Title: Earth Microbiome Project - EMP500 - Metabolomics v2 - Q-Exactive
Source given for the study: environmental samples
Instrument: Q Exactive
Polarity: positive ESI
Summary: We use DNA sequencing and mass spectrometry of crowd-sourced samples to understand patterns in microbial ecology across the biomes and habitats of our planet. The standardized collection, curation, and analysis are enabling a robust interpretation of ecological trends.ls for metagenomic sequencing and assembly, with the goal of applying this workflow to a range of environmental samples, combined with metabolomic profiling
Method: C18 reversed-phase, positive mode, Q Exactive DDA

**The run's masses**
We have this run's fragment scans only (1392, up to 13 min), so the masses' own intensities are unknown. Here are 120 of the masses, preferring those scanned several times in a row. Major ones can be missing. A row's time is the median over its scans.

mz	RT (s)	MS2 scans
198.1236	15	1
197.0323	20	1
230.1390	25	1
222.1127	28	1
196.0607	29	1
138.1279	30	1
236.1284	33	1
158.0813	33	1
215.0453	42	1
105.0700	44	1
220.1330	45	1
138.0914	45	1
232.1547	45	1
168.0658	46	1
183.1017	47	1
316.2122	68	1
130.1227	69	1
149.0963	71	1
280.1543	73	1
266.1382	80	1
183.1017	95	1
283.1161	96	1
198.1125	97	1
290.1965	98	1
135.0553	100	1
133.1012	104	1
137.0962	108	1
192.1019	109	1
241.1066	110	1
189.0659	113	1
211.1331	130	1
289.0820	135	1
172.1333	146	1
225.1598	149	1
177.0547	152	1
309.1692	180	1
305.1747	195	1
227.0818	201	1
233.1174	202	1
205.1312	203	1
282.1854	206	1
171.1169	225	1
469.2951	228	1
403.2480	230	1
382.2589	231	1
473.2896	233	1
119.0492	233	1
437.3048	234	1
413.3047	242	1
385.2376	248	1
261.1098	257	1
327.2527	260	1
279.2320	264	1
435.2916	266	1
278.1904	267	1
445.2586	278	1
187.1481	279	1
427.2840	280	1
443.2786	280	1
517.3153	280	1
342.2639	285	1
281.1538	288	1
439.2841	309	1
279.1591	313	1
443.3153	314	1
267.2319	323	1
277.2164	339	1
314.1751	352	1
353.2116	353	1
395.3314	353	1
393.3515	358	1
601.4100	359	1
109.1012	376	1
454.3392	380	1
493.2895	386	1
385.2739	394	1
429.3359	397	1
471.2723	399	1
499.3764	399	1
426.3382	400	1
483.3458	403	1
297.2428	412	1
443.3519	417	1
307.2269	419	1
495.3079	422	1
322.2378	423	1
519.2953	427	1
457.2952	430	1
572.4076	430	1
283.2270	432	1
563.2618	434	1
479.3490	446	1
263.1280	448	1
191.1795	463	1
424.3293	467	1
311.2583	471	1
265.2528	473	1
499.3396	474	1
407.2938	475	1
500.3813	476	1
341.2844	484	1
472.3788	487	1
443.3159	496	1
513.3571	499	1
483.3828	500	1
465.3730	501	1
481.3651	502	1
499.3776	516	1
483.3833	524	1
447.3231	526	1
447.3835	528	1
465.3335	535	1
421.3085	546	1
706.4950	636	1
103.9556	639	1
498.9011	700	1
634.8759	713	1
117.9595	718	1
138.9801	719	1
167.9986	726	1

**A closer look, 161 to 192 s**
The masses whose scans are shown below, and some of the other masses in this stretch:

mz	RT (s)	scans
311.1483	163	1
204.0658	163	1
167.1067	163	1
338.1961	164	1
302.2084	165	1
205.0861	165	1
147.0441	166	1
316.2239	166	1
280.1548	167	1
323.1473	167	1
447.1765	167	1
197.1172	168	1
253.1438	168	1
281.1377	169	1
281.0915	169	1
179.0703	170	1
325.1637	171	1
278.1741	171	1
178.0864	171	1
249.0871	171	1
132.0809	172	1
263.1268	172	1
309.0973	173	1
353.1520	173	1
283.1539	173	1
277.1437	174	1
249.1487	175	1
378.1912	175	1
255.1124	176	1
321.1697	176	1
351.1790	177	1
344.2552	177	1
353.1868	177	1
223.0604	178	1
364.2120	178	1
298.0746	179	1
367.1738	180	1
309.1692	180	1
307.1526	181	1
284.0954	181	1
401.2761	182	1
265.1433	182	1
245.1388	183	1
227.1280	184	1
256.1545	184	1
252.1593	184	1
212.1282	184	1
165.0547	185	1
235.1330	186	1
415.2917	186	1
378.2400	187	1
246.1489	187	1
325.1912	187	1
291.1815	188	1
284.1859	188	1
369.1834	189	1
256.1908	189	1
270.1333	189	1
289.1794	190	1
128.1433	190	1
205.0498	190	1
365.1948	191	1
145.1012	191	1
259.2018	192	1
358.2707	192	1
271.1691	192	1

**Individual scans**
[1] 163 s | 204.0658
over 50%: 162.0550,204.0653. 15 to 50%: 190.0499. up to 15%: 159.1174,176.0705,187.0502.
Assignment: C11H10NO3+; most likely C11H9NO3 as [M+H]+. No structure assigned. Estimated probability 0.94.
Peak assignments:
204.0653 C11H10NO3+ precursor
190.0499 C10H8NO3+ loss of CH2
176.0705 C10H10NO2+ loss of CO
162.0550 C9H8NO2+ loss of C2H2O

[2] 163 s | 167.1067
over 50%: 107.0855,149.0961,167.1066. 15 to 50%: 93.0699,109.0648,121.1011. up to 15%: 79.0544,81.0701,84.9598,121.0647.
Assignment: Composition C10H15O2+; not identified further. Estimated probability 1.00.
Peak assignments:
167.1066 C10H15O2+ precursor
149.0961 C10H13O+ loss of H2O
121.0647 C8H9O+ loss of C2H6O
109.0648 C7H9O+ loss of C3H6O
107.0855 C8H11+ loss of C2H4O2
93.0699 C7H9+ loss of C3H6O2
81.0701 C6H9+ loss of C4H6O2
79.0544 C6H7+ loss of C4H8O2

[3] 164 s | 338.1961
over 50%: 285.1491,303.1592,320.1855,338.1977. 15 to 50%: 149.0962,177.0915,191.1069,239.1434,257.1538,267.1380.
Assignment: Composition C18H28NO5+; not identified further. Estimated probability 0.99.
Peak assignments:
338.1977 C18H28NO5+ precursor
320.1855 C18H26NO4+ loss of H2O
303.1592 C18H23O4+ loss of H2O + NH3
285.1491 C18H21O3+ loss of 2 H2O + NH3
267.1380 C18H19O2+
257.1538 C17H21O2+
239.1434 C17H19O+
191.1069 C12H15O2+
177.0915 C11H13O2+
149.0962 C10H13O+

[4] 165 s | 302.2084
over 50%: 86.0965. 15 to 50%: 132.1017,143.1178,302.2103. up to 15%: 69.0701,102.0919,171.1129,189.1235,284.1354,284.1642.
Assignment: C14H28N3O4+; most likely C14H27N3O4 as [M+H]+. No structure assigned. Estimated probability 0.95.
Peak assignments:
302.2103 C14H28N3O4+ precursor
189.1235 C8H17N2O3+
143.1178 C7H15N2O+
132.1017 C6H14NO2+
102.0919 C5H12NO+
86.0965 C5H12N+
69.0701 C5H9+

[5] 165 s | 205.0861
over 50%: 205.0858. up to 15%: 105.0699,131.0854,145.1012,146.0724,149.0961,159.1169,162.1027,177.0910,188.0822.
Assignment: Composition C12H13O3+; not identified further. Estimated probability 0.99.
Peak assignments:
205.0858 C12H13O3+ precursor
177.0910 C11H13O2+ loss of CO
149.0961 C10H13O+ loss of C2O2
146.0724 C10H10O+•
105.0699 C8H9+

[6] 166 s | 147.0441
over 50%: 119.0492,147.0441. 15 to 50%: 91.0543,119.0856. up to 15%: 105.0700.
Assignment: Composition C9H7O2+; not identified further. Estimated probability 1.00.
Peak assignments:
147.0441 C9H7O2+ precursor
119.0492 C8H7O+ loss of CO
91.0543 C7H7+ loss of C2O2

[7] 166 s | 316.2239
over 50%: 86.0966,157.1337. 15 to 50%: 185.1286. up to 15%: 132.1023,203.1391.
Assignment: C15H30N3O4+; most likely C15H29N3O4 as [M+H]+. No structure assigned. Estimated probability 1.00.
Structure candidates for C15H29N3O4 [M+H]+, most likely first:
Leu-Ala-Leu, CC(C)CC(N)C(=O)NC(C)C(=O)NC(CC(C)C)C(=O)O 0.13
something else 0.87
Peak assignments:
203.1391 C9H19N2O3+
185.1286 C9H17N2O2+
157.1337 C8H17N2O+
132.1023 C6H14NO2+
86.0966 C5H12N+

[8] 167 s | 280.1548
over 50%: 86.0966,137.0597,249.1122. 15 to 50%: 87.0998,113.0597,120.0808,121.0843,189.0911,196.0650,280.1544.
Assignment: Composition C15H22NO4+; not identified further. Estimated probability 0.96.
Peak assignments:
280.1544 C15H22NO4+ precursor
249.1122 C14H17O4+ loss of CH5N
189.0911 C12H13O2+ loss of C3H9NO2
137.0597 C8H9O2+
120.0808 C8H10N+
113.0597 C6H9O2+
86.0966 C5H12N+

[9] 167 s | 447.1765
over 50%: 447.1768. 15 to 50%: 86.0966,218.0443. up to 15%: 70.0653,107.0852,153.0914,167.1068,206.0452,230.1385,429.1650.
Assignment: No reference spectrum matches. Candidate ion formulas, none certain: C22H27N2O8+ 0.88. The first would be C22H26N2O8 as [M+H]+. Assuming C22H27N2O8+: peaks explained: 429.1650 C22H25N2O7+, 230.1385 C11H20NO4+, 218.0443 C11H8NO4+, 206.0452 C10H8NO4+, 167.1068 C10H15O2+, 153.0914 C9H13O2+, 107.0852 C8H11+, 86.0966 C5H12N+, 70.0653 C4H8N+. Mass differences fit H2O to 429.1650.

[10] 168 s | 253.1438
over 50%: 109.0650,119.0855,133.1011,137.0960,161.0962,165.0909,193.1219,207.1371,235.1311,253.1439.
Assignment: Composition C14H21O4+; not identified further. Estimated probability 1.00.
Peak assignments:
253.1439 C14H21O4+ precursor
193.1219 C12H17O2+ loss of C2H4O2
165.0909 C10H13O2+ loss of C4H8O2
161.0962 C11H13O+ loss of C3H8O3
137.0960 C9H13O+
119.0855 C9H11+
109.0650 C7H9O+

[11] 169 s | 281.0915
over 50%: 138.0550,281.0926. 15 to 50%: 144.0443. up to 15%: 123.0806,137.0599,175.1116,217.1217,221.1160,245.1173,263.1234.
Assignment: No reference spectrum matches. Candidate ion formulas, none certain: C16H13N2O3+ 0.33. Fragments with one fitting formula: 138.0550 C7H8NO2+, 137.0599 C8H9O2+, 123.0806 C8H11O+.

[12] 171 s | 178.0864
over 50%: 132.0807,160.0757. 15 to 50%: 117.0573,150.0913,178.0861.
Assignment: C10H12NO2+; most likely C10H11NO2 as [M+H]+. No structure assigned. Estimated probability 0.82.
Peak assignments:
178.0861 C10H12NO2+ precursor
160.0757 C10H10NO+ loss of H2O
150.0913 C9H12NO+ loss of CO
132.0807 C9H10N+ loss of CH2O2
117.0573 C8H7N+•

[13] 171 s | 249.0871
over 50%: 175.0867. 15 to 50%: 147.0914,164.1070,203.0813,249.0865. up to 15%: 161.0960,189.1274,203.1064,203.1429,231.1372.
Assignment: C12H13N2O4+; most likely C12H12N2O4 as [M+H]+. No structure assigned. Estimated probability 0.96.
Peak assignments:
249.0865 C12H13N2O4+ precursor
203.0813 C11H11N2O2+ loss of CH2O2
175.0867 C10H11N2O+ loss of C2H2O3
161.0960 C11H13O+ loss of CN2O3
147.0914 C9H11N2+

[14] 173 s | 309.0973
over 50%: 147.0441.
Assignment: Composition C15H17O7+; not identified further. Estimated probability 1.00.
Peak assignments:
147.0441 C9H7O2+

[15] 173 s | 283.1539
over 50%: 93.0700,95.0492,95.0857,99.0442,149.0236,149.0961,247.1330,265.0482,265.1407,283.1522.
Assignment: C15H23O5+; most likely C15H22O5 as [M+H]+. No structure assigned. Estimated probability 1.00.
Peak assignments:
283.1522 C15H23O5+ precursor
247.1330 C15H19O3+ loss of 2 H2O
149.0961 C10H13O+
149.0236 C8H5O3+
99.0442 C5H7O2+
95.0857 C7H11+
95.0492 C6H7O+
93.0700 C7H9+

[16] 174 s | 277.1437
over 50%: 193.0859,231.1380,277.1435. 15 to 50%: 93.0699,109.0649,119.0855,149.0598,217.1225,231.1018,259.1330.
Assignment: Composition C16H21O4+; not identified further. Estimated probability 1.00.
Peak assignments:
277.1435 C16H21O4+ precursor
259.1330 C16H19O3+ loss of H2O
231.1380 C15H19O2+ loss of CH2O2
231.1018 C14H15O3+ loss of C2H6O
217.1225 C14H17O2+ loss of C2H4O2
193.0859 C11H13O3+ loss of C5H8O
149.0598 C9H9O2+
119.0855 C9H11+
109.0649 C7H9O+
93.0699 C7H9+

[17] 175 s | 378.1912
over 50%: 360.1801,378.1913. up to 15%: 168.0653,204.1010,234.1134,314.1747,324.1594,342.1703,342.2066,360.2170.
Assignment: Tentatively CNc1cc(O)c2c(c1)C=CCC(O)C(O)C(O)C=CC(C)C(C)OC2=O (C20H27NO6, [M+H]+). Estimated probability 0.51.
Structure candidates for C20H27NO6 [M+H]+, most likely first:
CNc1cc(O)c2c(c1)C=CCC(O)C(O)C(O)C=CC(C)C(C)OC2=O 0.51
something else 0.49
Peak assignments:
378.1913 C20H28NO6+ precursor
360.1801 C20H26NO5+ loss of H2O
342.1703 C20H24NO4+ loss of 2 H2O
324.1594 C20H22NO3+ loss of 3 H2O
314.1747 C19H24NO3+ loss of CH2O2 + H2O
234.1134 C13H16NO3+
168.0653 C8H10NO3+

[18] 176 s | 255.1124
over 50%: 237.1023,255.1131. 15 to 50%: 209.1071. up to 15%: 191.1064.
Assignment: C15H15N2O2+; most likely C15H14N2O2 as [M+H]+. No structure assigned. Estimated probability 0.89.
Peak assignments:
255.1131 C15H15N2O2+ precursor
237.1023 C15H13N2O+ loss of H2O
209.1071 C14H13N2+ loss of CH2O2

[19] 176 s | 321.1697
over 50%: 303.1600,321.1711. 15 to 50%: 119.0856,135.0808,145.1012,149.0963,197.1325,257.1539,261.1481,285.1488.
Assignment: C18H25O5+; most likely C18H24O5 as [M+H]+. No structure assigned. Estimated probability 0.72.
Peak assignments:
321.1711 C18H25O5+ precursor
303.1600 C18H23O4+ loss of H2O
285.1488 C18H21O3+ loss of 2 H2O
261.1481 C16H21O3+ loss of C2H4O2
257.1539 C17H21O2+ loss of CH2O2 + H2O
197.1325 C15H17+
149.0963 C10H13O+
135.0808 C9H11O+
119.0856 C9H11+

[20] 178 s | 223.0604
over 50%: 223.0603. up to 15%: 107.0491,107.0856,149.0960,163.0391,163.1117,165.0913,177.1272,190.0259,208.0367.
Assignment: C11H11O5+; most likely C11H10O5 as [M+H]+. No structure assigned. Estimated probability 0.96.
Structure candidates for C11H10O5 [M+H]+, most likely first:
Fraxidin, COc1cc2ccc(=O)oc2c(O)c1OC 0.06
Isofraxidin, COc1cc2ccc(=O)oc2c(OC)c1O 0.05
6-hydroxy-7,8-dimethoxycoumarin, COc1c(O)cc2ccc(=O)oc2c1OC 0.03
something else 0.86
Peak assignments:
223.0603 C11H11O5+ precursor
208.0367 C10H8O5+•
190.0259 C10H6O4+•
163.0391 C9H7O3+ loss of C2H4O2
107.0856 C8H11+
107.0491 C7H7O+

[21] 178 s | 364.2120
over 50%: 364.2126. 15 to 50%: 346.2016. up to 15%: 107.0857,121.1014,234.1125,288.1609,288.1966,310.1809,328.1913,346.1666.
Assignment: C20H30NO5+; most likely C20H29NO5 as [M+H]+. No structure assigned. Estimated probability 0.84.
Structure candidates for C20H29NO5 [M+H]+, most likely first:
CN1C(=O)C2CC3OC3(CCC3OC3(C)CCC3OC3(C)C)CC2C1=O 0.08
CC(C)C=C1NC(=O)C(CC=CCC(C)O)(C2CC(=O)OC(C)C2)C1=O 0.06
something else 0.86
Peak assignments:
364.2126 C20H30NO5+ precursor
346.2016 C20H28NO4+ loss of H2O
328.1913 C20H26NO3+ loss of 2 H2O
310.1809 C20H24NO2+ loss of 3 H2O
288.1966 C18H26NO2+ loss of C2H4O3
234.1125 C13H16NO3+
107.0857 C8H11+

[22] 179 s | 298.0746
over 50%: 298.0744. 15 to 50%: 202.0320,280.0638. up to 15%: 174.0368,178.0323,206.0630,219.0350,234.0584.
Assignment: Ion C13H16NO5S+; neutral C13H15NO5S, RDBE 7; structure open.
Peak assignments:
298.0744 C13H16NO5S+ precursor
280.0638 C13H14NO4S+ loss of H2O
234.0584 C12H12NO2S+ loss of CH2O2 + H2O
219.0350 C11H9NO2S+•
206.0630 C11H12NOS+ loss of C2H4O4
202.0320 C11H8NOS+
178.0323 C9H8NOS+
174.0368 C10H8NS+

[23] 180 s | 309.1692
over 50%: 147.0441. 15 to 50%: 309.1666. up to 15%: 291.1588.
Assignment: Level 4: C17H25O5+.
Peak assignments:
309.1666 C17H25O5+ precursor
291.1588 C17H23O4+ loss of H2O
147.0441 C9H7O2+

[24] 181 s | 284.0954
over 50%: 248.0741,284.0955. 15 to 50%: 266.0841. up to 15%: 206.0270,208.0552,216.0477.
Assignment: Ion formula probably C13H18NO4S+. Estimated probability 0.84.
Peak assignments:
284.0955 C13H18NO4S+ precursor
266.0841 C13H16NO3S+ loss of H2O
248.0741 C13H14NO2S+ loss of 2 H2O
216.0477 C12H10NOS+
206.0270 C10H8NO2S+

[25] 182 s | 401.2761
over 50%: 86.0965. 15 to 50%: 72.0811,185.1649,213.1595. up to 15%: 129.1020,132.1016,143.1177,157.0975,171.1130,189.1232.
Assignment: C19H37N4O5+; most likely C19H36N4O5 as [M+H]+. No structure assigned. Estimated probability 0.94.
Peak assignments:
213.1595 C11H21N2O2+
189.1232 C8H17N2O3+
185.1649 C10H21N2O+
143.1177 C7H15N2O+
132.1016 C6H14NO2+
129.1020 C6H13N2O+
86.0965 C5H12N+
72.0811 C4H10N+

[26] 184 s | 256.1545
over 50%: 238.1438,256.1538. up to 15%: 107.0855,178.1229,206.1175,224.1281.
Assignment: C13H22NO4+; most likely C13H21NO4 as [M+H]+. No structure assigned. Estimated probability 0.85.
Peak assignments:
256.1538 C13H22NO4+ precursor
238.1438 C13H20NO3+ loss of H2O
224.1281 C12H18NO3+ loss of CH4O
206.1175 C12H16NO2+
178.1229 C11H16NO+ loss of C2H6O3
107.0855 C8H11+

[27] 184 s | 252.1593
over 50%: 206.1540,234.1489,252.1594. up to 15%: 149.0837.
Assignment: C14H22NO3+; most likely C14H21NO3 as [M+H]+. No structure assigned. Estimated probability 0.93.
Structure candidates for C14H21NO3 [M+H]+, most likely first:
CC(C)CC(NCCc1ccc(O)cc1)C(=O)O 0.10
8-(5-hydroxy-6-methyl-2-pyridinyl)octanoic acid, Cc1nc(CCCCCCCC(=O)O)ccc1O 0.06
2-[(2-hydroxy-2-phenylethyl)amino]-4-methylpentanoic acid, CC(C)CC(NCC(O)c1ccccc1)C(=O)O 0.05
something else 0.79
Peak assignments:
252.1594 C14H22NO3+ precursor
234.1489 C14H20NO2+ loss of H2O
206.1540 C13H20NO+ loss of CH2O2

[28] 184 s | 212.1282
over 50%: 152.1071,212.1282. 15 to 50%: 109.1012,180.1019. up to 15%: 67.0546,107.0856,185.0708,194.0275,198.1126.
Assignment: Composition C11H18NO3+; not identified further. Estimated probability 1.00.
Peak assignments:
212.1282 C11H18NO3+ precursor
198.1126 C10H16NO3+ loss of CH2
180.1019 C10H14NO2+ loss of CH4O
152.1071 C9H14NO+ loss of C2H4O2
109.1012 C8H13+
107.0856 C8H11+
67.0546 C5H7+

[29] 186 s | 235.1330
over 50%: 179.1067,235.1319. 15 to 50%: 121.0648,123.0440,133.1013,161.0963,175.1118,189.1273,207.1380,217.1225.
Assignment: Composition C14H19O3+; not identified further. Estimated probability 1.00.
Peak assignments:
235.1319 C14H19O3+ precursor
217.1225 C14H17O2+ loss of H2O
207.1380 C13H19O2+ loss of CO
189.1273 C13H17O+ loss of CH2O2
179.1067 C11H15O2+ loss of C3H4O
175.1118 C12H15O+ loss of C2H4O2
161.0963 C11H13O+ loss of C3H6O2
123.0440 C7H7O2+
121.0648 C8H9O+

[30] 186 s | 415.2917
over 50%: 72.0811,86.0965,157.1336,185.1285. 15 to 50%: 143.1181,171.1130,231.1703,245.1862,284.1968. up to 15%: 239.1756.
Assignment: C20H39N4O5+; most likely C20H38N4O5 as [M+H]+. No structure assigned. Estimated probability 0.97.
Structure candidates for C20H38N4O5 [M+H]+, most likely first:
CCC(C)C(NC(=O)C(NC(=O)C(NC(=O)C(C)N)C(C)CC)C(C)C)C(=O)O (in silico) 0.07
CCC(C)C(NC(=O)C(C)N)C(=O)NC(C(=O)NC(CC(C)C)C(=O)O)C(C)C (in silico) 0.03
something else 0.90
Peak assignments:
284.1968 C14H26N3O3+
245.1862 C12H25N2O3+
239.1756 C13H23N2O2+
231.1703 C11H23N2O3+
185.1285 C9H17N2O2+
157.1336 C8H17N2O+
143.1181 C7H15N2O+
86.0965 C5H12N+
72.0811 C4H10N+

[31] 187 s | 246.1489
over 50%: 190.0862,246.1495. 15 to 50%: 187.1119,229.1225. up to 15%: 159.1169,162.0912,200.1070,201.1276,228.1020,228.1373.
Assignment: Composition C15H20NO2+; not identified further. Estimated probability 0.98.
Peak assignments:
246.1495 C15H20NO2+ precursor
229.1225 C15H17O2+ loss of NH3
201.1276 C14H17O+ loss of CH3NO
200.1070 C13H14NO+ loss of C2H6O
190.0862 C11H12NO2+ loss of C4H8
187.1119 C13H15O+ loss of C2H5NO
162.0912 C10H12NO+ loss of C5H8O

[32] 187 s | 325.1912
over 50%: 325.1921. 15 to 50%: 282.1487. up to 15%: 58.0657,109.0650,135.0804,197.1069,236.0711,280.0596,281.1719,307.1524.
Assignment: Ion formula probably C20H25N2O2+. Estimated probability 0.61.
Peak assignments:
325.1921 C20H25N2O2+ precursor
282.1487 C18H20NO2+ loss of C2H5N
197.1069 C13H13N2+
135.0804 C9H11O+
109.0650 C7H9O+
58.0657 C3H8N+

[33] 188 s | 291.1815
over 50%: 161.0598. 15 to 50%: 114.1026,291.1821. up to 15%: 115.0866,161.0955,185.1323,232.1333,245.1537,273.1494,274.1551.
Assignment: C15H23N4O2+ fits the precursor's mass; [M+H]+ of C15H22N4O2. Structure not assigned.
Peak assignments:
291.1821 C15H23N4O2+ precursor
274.1551 C15H20N3O2+ loss of NH3
232.1333 C14H18NO2+ loss of CH5N3
161.0955 C11H13O+
161.0598 C10H9O2+
115.0866 C5H11N2O+
114.1026 C5H12N3+

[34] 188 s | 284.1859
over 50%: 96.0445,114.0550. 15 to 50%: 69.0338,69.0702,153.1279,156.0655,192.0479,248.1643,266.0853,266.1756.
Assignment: Composition C15H26NO4+; not identified further. Estimated probability 0.99.
Peak assignments:
266.1756 C15H24NO3+ loss of H2O
248.1643 C15H22NO2+ loss of 2 H2O
156.0655 C7H10NO3+
153.1279 C10H17O+
114.0550 C5H8NO2+
96.0445 C5H6NO+
69.0702 C5H9+
69.0338 C4H5O+

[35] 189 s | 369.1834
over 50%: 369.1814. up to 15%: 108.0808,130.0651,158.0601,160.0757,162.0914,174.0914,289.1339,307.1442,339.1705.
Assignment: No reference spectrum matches. No confident formula. Fragments with one fitting formula: 130.0651 C9H8N+, 108.0808 C7H10N+.

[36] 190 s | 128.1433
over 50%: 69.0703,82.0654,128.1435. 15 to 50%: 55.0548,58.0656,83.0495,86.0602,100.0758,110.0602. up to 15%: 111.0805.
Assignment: C8H18N+; most likely C8H17N as [M+H]+. No structure assigned.

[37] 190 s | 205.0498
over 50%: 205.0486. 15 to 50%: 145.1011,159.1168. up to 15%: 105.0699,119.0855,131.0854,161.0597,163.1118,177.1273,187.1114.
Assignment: Ion formula probably C11H9O4+. This ion alone may not settle the call.

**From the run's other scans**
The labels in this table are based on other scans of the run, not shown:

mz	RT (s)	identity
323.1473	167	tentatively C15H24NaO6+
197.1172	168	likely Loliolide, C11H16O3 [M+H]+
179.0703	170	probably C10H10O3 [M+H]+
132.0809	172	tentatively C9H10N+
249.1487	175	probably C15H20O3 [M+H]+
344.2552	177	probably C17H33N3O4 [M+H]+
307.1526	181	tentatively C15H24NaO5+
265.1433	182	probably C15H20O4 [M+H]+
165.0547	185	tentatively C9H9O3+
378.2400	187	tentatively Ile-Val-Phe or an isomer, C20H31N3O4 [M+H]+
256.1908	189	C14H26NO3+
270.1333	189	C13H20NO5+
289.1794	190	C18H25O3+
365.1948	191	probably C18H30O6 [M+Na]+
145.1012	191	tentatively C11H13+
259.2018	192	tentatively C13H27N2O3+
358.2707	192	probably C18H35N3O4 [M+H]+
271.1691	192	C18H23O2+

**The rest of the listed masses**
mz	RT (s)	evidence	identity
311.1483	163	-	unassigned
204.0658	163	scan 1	probably C11H9NO3 [M+H]+
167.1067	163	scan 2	C10H15O2+
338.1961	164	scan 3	C18H28NO5+
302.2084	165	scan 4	probably C14H27N3O4 [M+H]+
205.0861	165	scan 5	C12H13O3+
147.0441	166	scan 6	C9H7O2+
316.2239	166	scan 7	probably C15H29N3O4 [M+H]+
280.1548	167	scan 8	C15H22NO4+
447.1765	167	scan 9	unassigned
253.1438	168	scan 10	C14H21O4+
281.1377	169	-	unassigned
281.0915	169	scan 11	unassigned
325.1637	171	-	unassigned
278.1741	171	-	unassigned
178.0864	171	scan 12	probably C10H11NO2 [M+H]+
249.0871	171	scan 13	probably C12H12N2O4 [M+H]+
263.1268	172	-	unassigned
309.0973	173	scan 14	C15H17O7+
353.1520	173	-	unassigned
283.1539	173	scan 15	probably C15H22O5 [M+H]+
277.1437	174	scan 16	C16H21O4+
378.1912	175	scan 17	tentatively CNc1cc(O)c2c(c1)C=CCC(O)C(O)C(O)C=CC(C)C(C)OC2=O, C20H27NO6 [M+H]+
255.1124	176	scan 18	probably C15H14N2O2 [M+H]+
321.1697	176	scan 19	probably C18H24O5 [M+H]+
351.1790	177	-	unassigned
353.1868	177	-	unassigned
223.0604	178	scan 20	probably C11H10O5 [M+H]+
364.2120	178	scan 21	probably C20H29NO5 [M+H]+
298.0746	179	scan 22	C13H16NO5S+
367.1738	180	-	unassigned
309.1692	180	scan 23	C17H25O5+
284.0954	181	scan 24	tentatively C13H18NO4S+
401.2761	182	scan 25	probably C19H36N4O5 [M+H]+
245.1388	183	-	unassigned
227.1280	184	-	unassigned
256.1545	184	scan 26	probably C13H21NO4 [M+H]+
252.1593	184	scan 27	probably C14H21NO3 [M+H]+
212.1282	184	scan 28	C11H18NO3+
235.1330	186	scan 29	C14H19O3+
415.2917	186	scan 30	probably C20H38N4O5 [M+H]+
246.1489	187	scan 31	C15H20NO2+
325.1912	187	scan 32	tentatively C20H25N2O2+
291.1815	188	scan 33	probably C15H22N4O2 [M+H]+
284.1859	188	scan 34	C15H26NO4+
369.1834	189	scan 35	unassigned
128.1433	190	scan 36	probably C8H17N [M+H]+
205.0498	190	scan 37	tentatively C11H9O4+